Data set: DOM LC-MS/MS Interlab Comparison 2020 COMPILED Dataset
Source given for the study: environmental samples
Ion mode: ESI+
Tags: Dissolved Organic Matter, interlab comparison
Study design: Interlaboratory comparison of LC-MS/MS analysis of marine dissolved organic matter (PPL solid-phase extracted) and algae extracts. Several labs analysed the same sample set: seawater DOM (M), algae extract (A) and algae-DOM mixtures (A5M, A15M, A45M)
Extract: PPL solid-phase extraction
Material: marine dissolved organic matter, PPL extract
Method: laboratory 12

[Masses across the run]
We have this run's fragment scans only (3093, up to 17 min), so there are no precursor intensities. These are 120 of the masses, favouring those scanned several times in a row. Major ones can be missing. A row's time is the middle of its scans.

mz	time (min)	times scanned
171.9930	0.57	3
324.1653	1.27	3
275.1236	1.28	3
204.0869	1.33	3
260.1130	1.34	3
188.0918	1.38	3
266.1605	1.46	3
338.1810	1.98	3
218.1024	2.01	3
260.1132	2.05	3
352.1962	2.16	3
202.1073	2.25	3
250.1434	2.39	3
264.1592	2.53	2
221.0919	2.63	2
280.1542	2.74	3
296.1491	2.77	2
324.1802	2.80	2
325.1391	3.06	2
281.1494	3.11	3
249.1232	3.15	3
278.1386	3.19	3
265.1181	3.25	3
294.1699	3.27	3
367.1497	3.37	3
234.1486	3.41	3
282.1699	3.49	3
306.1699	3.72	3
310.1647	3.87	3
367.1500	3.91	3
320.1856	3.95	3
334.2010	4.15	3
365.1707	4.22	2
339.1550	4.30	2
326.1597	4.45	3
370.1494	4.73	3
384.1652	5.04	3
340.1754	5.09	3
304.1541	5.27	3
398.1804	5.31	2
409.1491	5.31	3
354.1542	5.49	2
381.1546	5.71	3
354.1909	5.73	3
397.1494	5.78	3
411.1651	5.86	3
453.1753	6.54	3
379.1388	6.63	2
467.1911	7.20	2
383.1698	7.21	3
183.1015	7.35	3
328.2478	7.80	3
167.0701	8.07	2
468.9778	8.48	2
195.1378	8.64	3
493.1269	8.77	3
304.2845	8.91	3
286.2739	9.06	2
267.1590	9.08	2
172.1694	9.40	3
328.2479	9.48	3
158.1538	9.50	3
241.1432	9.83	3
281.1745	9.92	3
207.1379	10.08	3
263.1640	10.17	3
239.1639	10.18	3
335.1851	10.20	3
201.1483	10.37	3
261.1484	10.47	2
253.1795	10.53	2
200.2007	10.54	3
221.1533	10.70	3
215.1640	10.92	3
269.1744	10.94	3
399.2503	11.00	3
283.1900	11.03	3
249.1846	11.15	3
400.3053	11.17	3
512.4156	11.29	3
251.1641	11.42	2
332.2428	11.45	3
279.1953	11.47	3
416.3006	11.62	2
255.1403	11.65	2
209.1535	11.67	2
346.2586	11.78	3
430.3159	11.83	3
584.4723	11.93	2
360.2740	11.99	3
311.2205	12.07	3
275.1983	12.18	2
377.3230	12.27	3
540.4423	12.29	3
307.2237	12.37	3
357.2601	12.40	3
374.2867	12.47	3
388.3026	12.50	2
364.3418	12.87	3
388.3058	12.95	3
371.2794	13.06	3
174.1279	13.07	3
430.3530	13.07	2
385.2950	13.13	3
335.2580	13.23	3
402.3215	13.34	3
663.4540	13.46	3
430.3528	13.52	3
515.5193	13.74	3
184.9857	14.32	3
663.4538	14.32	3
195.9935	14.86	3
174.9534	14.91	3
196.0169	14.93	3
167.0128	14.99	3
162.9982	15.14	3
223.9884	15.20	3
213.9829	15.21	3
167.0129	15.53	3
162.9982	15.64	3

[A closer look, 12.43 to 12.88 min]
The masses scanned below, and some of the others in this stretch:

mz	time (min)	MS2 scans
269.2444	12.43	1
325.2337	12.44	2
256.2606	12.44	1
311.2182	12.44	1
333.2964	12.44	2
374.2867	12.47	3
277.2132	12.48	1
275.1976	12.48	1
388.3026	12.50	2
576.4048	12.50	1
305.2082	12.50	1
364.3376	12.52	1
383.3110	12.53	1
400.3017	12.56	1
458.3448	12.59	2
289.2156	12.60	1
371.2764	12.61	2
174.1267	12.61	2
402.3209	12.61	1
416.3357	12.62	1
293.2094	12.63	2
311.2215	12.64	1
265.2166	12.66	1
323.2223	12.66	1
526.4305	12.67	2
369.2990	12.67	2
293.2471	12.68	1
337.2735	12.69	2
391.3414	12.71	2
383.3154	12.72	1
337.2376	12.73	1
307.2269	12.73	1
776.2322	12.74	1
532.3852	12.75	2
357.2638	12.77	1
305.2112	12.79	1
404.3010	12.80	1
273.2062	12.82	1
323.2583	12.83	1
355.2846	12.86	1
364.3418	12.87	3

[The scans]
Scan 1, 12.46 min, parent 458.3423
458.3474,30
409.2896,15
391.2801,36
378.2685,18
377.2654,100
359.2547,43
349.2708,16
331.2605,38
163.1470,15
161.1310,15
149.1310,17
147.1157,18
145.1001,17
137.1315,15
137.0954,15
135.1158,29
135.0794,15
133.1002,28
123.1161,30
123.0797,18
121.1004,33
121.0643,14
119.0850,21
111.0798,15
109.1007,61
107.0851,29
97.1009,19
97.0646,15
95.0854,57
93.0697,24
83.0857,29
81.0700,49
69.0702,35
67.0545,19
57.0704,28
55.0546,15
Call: Small ions: 95.0854 C7H11+, 83.0857 C6H11+, 81.0700 C6H9+, 69.0702 C5H9+, 57.0704 C4H9+.

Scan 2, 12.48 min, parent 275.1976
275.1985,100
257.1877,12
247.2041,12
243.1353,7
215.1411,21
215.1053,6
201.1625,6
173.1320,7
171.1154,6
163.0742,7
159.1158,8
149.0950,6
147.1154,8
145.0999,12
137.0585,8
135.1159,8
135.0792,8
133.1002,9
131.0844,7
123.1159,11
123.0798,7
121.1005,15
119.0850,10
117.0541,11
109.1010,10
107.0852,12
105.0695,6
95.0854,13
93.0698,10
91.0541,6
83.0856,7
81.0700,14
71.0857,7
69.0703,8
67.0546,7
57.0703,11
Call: Losses from the precursor: H2O to 257.1877, CO to 247.2041. Assigned ions: 257.1877 C13H25N2O3+, 95.0854 C7H11+, 81.0700 C6H9+. Tentative composition C13H27N2O4+.

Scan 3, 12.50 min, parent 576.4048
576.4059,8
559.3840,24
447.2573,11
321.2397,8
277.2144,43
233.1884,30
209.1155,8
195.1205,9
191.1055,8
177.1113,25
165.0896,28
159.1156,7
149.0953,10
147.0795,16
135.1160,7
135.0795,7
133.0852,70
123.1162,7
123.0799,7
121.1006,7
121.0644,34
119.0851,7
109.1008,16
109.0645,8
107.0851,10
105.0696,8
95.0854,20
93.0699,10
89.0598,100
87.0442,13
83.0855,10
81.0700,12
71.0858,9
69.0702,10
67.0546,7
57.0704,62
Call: Small ions: 95.0854 C7H11+, 89.0598 C4H9O2+, 87.0442 C4H7O2+, 81.0700 C6H9+, 57.0704 C4H9+.

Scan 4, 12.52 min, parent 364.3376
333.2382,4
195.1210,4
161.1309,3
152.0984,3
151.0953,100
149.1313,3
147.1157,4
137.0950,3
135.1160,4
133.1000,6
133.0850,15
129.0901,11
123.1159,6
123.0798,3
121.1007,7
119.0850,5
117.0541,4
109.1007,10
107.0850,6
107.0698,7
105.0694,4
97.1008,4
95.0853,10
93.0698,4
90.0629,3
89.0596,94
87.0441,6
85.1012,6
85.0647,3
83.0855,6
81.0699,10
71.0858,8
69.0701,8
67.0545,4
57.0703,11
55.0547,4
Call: Small ions: 95.0853 C7H11+, 89.0596 C4H9O2+, 81.0699 C6H9+, 71.0858 C5H11+, 57.0703 C4H9+.

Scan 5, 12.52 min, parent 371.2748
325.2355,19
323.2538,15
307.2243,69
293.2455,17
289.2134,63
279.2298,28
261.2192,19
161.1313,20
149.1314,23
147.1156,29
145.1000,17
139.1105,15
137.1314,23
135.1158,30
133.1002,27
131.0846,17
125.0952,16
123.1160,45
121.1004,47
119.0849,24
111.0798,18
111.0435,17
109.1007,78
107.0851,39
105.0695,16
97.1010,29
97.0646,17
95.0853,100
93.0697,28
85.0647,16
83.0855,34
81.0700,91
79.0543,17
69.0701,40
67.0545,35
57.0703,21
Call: Losses from the precursor: C2H6O to 325.2355. Small ions: 93.0697 C7H9+, 83.0855 C6H11+, 81.0700 C6H9+, 69.0701 C5H9+, 67.0545 C5H7+.

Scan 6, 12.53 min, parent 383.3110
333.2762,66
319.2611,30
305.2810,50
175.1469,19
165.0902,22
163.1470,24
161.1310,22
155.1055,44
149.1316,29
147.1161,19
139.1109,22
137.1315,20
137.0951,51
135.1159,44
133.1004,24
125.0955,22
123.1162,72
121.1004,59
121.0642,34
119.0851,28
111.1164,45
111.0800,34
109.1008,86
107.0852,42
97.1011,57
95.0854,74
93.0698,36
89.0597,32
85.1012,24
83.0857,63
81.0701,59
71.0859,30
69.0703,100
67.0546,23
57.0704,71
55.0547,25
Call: Small ions: 95.0854 C7H11+, 83.0857 C6H11+, 81.0701 C6H9+, 69.0703 C5H9+, 57.0704 C4H9+.

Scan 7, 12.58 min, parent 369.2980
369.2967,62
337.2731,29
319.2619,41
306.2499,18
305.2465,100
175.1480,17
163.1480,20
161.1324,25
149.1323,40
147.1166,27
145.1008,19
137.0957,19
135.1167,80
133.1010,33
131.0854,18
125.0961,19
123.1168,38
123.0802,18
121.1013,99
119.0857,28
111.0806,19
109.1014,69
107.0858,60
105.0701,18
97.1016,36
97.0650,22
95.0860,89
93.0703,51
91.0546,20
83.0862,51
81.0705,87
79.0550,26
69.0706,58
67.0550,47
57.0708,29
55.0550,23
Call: Losses from the precursor: CH4O to 337.2731. Small ions: 109.1014 C8H13+, 107.0858 C8H11+, 95.0860 C7H11+, 81.0705 C6H9+, 69.0706 C5H9+.

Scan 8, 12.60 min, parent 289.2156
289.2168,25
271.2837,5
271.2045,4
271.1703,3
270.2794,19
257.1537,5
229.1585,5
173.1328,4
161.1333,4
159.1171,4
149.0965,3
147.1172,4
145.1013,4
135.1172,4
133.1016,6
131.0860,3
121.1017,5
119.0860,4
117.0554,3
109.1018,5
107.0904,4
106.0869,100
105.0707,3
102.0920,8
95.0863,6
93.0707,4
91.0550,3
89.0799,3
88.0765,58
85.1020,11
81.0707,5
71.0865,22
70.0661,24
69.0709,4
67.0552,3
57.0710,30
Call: Small ions: 95.0863 C7H11+, 88.0765 C4H10NO+, 85.1020 C6H13+, 71.0865 C5H11+, 70.0661 C4H8N+.

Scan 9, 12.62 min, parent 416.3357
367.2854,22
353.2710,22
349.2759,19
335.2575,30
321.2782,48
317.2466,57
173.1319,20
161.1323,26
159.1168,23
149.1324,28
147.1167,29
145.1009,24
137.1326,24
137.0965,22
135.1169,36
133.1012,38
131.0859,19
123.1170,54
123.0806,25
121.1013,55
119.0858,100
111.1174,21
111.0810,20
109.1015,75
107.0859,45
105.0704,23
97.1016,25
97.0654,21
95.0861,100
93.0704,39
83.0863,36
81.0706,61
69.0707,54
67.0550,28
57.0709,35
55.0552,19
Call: Assigned product ions: 123.1170 C9H15+, 119.0858 C9H11+, 109.1015 C8H13+, 95.0861 C7H11+, 81.0706 C6H9+, 69.0707 C5H9+. C23H46NO5+; most likely C23H42O5 as [M+NH4]+. No structure assigned. (p = 0.82)

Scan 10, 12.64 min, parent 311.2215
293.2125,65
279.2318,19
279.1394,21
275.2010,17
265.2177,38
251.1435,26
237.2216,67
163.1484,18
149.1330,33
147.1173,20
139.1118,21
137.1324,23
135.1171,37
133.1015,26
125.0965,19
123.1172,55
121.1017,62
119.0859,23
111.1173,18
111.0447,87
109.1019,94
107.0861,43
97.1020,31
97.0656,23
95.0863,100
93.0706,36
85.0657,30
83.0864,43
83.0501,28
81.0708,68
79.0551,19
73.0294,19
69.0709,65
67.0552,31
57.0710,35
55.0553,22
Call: Assigned product ions: 111.0447 C6H7O2+, 109.1019 C8H13+, 95.0863 C7H11+, 81.0708 C6H9+. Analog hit: FA 18:1;O2 | [M+H-H2O]+ | delta +13.9793 | +O -H2. 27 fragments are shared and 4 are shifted. That gives C18H31O4+. The scaffold is a hypothesis.

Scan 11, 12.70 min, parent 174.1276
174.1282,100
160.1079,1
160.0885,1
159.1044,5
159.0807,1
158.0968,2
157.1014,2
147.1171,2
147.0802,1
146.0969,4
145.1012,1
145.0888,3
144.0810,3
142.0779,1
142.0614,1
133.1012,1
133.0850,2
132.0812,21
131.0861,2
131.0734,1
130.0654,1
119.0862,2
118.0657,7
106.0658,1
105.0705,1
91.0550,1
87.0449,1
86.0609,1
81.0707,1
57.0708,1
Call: Fragment formulas: 158.0968 C11H12N+, 144.0810 C10H10N+, 132.0812 C9H10N+, 118.0657 C8H8N+. Level 3: C12H15N | [M+H]+ | 2,2,4-Trimethyl-1,2-dihydroquinoline or isomer | CC1(C)C=C(C)c2ccccc2N1

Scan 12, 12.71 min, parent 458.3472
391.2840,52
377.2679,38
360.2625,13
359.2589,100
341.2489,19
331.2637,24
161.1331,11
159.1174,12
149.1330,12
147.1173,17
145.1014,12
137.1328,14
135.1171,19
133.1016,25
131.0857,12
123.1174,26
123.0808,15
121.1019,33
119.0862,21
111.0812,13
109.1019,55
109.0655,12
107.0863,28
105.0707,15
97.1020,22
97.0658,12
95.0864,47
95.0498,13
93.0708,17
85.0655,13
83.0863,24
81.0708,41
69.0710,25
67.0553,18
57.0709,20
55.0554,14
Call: Peaks explained: 359.2589 C23H35O3+, 109.1019 C8H13+. C25H48NO6+; most likely C25H44O6 as [M+NH4]+. No structure assigned. (p = 0.96)

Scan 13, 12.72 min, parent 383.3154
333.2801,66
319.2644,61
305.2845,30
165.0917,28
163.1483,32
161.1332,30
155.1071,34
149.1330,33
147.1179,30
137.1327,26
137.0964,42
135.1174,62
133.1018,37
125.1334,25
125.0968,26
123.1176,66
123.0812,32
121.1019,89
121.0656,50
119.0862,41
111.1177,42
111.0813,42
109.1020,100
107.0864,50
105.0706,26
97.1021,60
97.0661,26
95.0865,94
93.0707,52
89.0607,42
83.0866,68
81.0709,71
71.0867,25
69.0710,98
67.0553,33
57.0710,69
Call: Assigned ions: 109.1020 C8H13+, 95.0865 C7H11+, 81.0709 C6H9+, 69.0710 C5H9+. The ion is C23H43O4+. (p = 1.00)

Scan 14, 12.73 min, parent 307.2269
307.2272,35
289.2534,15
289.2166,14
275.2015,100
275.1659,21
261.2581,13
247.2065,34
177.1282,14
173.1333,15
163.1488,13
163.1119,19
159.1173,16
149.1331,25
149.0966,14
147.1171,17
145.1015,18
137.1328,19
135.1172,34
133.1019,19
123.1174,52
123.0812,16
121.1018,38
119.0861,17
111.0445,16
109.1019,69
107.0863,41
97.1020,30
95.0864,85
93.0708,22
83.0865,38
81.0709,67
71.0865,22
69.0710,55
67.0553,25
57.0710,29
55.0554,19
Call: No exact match. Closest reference: 8-hydroxy-8-(3-octyloxiran-2-yl)octanoic acid, CCCCCCCCC1OC1C(O)CCCCCCC(=O)O ([M+H-2H2O]+ 279.2319), shifted by +27.9949 (+CO). (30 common, 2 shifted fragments) That gives C19H31O3+. The scaffold is a hypothesis.

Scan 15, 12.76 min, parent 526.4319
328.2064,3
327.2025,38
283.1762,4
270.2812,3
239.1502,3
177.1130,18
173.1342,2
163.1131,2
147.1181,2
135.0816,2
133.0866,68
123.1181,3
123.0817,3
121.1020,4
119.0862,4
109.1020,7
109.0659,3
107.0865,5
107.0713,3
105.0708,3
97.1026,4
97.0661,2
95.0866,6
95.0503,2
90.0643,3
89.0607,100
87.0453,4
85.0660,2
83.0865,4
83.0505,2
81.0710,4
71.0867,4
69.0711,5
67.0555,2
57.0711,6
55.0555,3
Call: Assigned product ions: 327.2025 C14H31O8+, 109.1020 C8H13+, 95.0866 C7H11+, 57.0711 C4H9+. C27H60NO8+; most likely C27H56O8 as [M+NH4]+. No structure assigned. (p = 0.95). Class: Organooxygen compounds.
Candidates for C27H56O8 [M+NH4]+, with the chance of each:
CCCCCCCCCCCCCOCCOCCOCCOCCOCCOCCOCCO: 0.19
CCCCCCCCCCCC(C)OCCOCCOCCOCCOCCOCCOCCO (in silico): 0.10
other: 0.71

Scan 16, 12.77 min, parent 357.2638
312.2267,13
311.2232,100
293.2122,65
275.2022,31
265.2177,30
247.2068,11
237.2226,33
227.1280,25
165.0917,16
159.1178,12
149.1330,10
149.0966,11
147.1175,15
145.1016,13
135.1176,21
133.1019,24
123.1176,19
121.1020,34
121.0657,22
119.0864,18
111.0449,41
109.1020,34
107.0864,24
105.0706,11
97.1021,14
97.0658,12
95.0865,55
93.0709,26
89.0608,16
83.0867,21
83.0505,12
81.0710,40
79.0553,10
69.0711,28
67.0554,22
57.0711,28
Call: Peaks explained: 311.2232 C18H31O4+, 293.2122 C18H29O3+, 95.0865 C7H11+. C20H37O5+; most likely C20H36O5 as [M+H]+. No structure assigned. (p = 0.91)

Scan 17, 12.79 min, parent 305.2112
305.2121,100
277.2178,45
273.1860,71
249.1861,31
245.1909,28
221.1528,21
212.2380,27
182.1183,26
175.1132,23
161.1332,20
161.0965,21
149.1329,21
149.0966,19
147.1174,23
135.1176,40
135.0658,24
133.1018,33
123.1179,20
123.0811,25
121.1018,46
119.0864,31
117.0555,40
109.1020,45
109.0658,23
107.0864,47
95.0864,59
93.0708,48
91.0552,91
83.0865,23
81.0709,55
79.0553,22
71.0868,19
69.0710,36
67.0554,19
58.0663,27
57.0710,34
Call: Fragment formulas: 273.1860 C18H25O2+, 91.0552 C7H7+. The ion is C19H29O3+. (p = 1.00)

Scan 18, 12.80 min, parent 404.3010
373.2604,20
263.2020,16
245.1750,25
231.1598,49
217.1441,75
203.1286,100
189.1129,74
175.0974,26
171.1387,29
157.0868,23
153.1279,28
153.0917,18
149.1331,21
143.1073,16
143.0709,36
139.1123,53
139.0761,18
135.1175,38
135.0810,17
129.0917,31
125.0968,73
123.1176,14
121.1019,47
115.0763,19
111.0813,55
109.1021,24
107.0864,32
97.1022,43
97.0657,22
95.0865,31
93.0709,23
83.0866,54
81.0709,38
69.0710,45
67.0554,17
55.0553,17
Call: Losses from the precursor: CH5N to 373.2604. Assigned product ions: 217.1441 C11H21O4+, 203.1286 C10H19O4+, 189.1129 C9H17O4+. C21H42NO6+; most likely C21H38O6 as [M+NH4]+. No structure assigned. (p = 0.88)

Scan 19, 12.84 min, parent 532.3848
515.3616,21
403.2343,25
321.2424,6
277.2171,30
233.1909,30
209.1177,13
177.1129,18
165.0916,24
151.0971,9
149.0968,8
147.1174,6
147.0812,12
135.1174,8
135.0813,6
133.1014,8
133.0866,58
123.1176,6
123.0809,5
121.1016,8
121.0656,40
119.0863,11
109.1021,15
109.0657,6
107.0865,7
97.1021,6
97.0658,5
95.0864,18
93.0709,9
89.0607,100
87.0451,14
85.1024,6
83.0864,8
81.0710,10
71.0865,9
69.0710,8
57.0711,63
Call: Losses from the precursor: NH3 to 515.3616. Fragment formulas: 233.1909 C16H25O+, 121.0656 C8H9O+, 57.0711 C4H9+. [M+NH4]+ of C28H50O8; best candidate, uncertain: CC(C)(C)CC(C)(C)c1ccc(OCCOCCOCCOCCOCCOCCOCCO)cc1. (p = 0.63).
Candidates for C28H50O8 [M+NH4]+, with the chance of each:
CC(C)(C)CC(C)(C)c1ccc(OCCOCCOCCOCCOCCOCCOCCO)cc1: 0.63
other: 0.37

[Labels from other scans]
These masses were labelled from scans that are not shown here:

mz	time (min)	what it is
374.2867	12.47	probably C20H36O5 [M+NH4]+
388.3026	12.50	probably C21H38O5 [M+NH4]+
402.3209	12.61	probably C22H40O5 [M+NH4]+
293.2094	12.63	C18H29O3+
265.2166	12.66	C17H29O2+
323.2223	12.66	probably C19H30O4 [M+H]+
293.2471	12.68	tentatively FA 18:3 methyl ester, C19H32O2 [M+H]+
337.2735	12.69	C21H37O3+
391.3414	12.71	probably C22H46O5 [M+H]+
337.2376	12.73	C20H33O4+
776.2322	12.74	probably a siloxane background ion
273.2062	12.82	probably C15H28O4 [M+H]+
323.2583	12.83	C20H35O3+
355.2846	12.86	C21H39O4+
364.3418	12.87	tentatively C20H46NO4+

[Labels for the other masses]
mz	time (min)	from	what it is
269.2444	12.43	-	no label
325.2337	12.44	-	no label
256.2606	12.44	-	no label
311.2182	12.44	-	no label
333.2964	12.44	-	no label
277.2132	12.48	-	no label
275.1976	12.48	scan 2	tentatively C13H27N2O4+
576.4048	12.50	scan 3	no label
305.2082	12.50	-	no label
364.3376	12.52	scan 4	no label
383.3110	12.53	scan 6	no label
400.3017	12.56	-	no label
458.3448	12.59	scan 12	probably C25H44O6 [M+NH4]+
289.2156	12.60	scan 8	no label
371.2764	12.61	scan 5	no label
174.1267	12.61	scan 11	tentatively 2,2,4-Trimethyl-1,2-dihydroquinoline or an isomer, C12H15N [M+H]+, usually a lab contaminant
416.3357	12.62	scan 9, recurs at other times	probably C23H42O5 [M+NH4]+ (perhaps background, or a peak's tail)
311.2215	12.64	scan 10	C18H31O4+
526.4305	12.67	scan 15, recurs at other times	probably C27H56O8 [M+NH4]+ (perhaps background, or a peak's tail)
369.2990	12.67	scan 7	no label
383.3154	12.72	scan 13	C23H43O4+
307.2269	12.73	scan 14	C19H31O3+
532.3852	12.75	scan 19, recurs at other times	tentatively CC(C)(C)CC(C)(C)c1ccc(OCCOCCOCCOCCOCCOCCOCCO)cc1, C28H50O8 [M+NH4]+, usually a lab contaminant (perhaps background, or a peak's tail)
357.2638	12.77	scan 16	probably C20H36O5 [M+H]+
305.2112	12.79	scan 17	C19H29O3+
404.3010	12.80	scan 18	probably C21H38O6 [M+NH4]+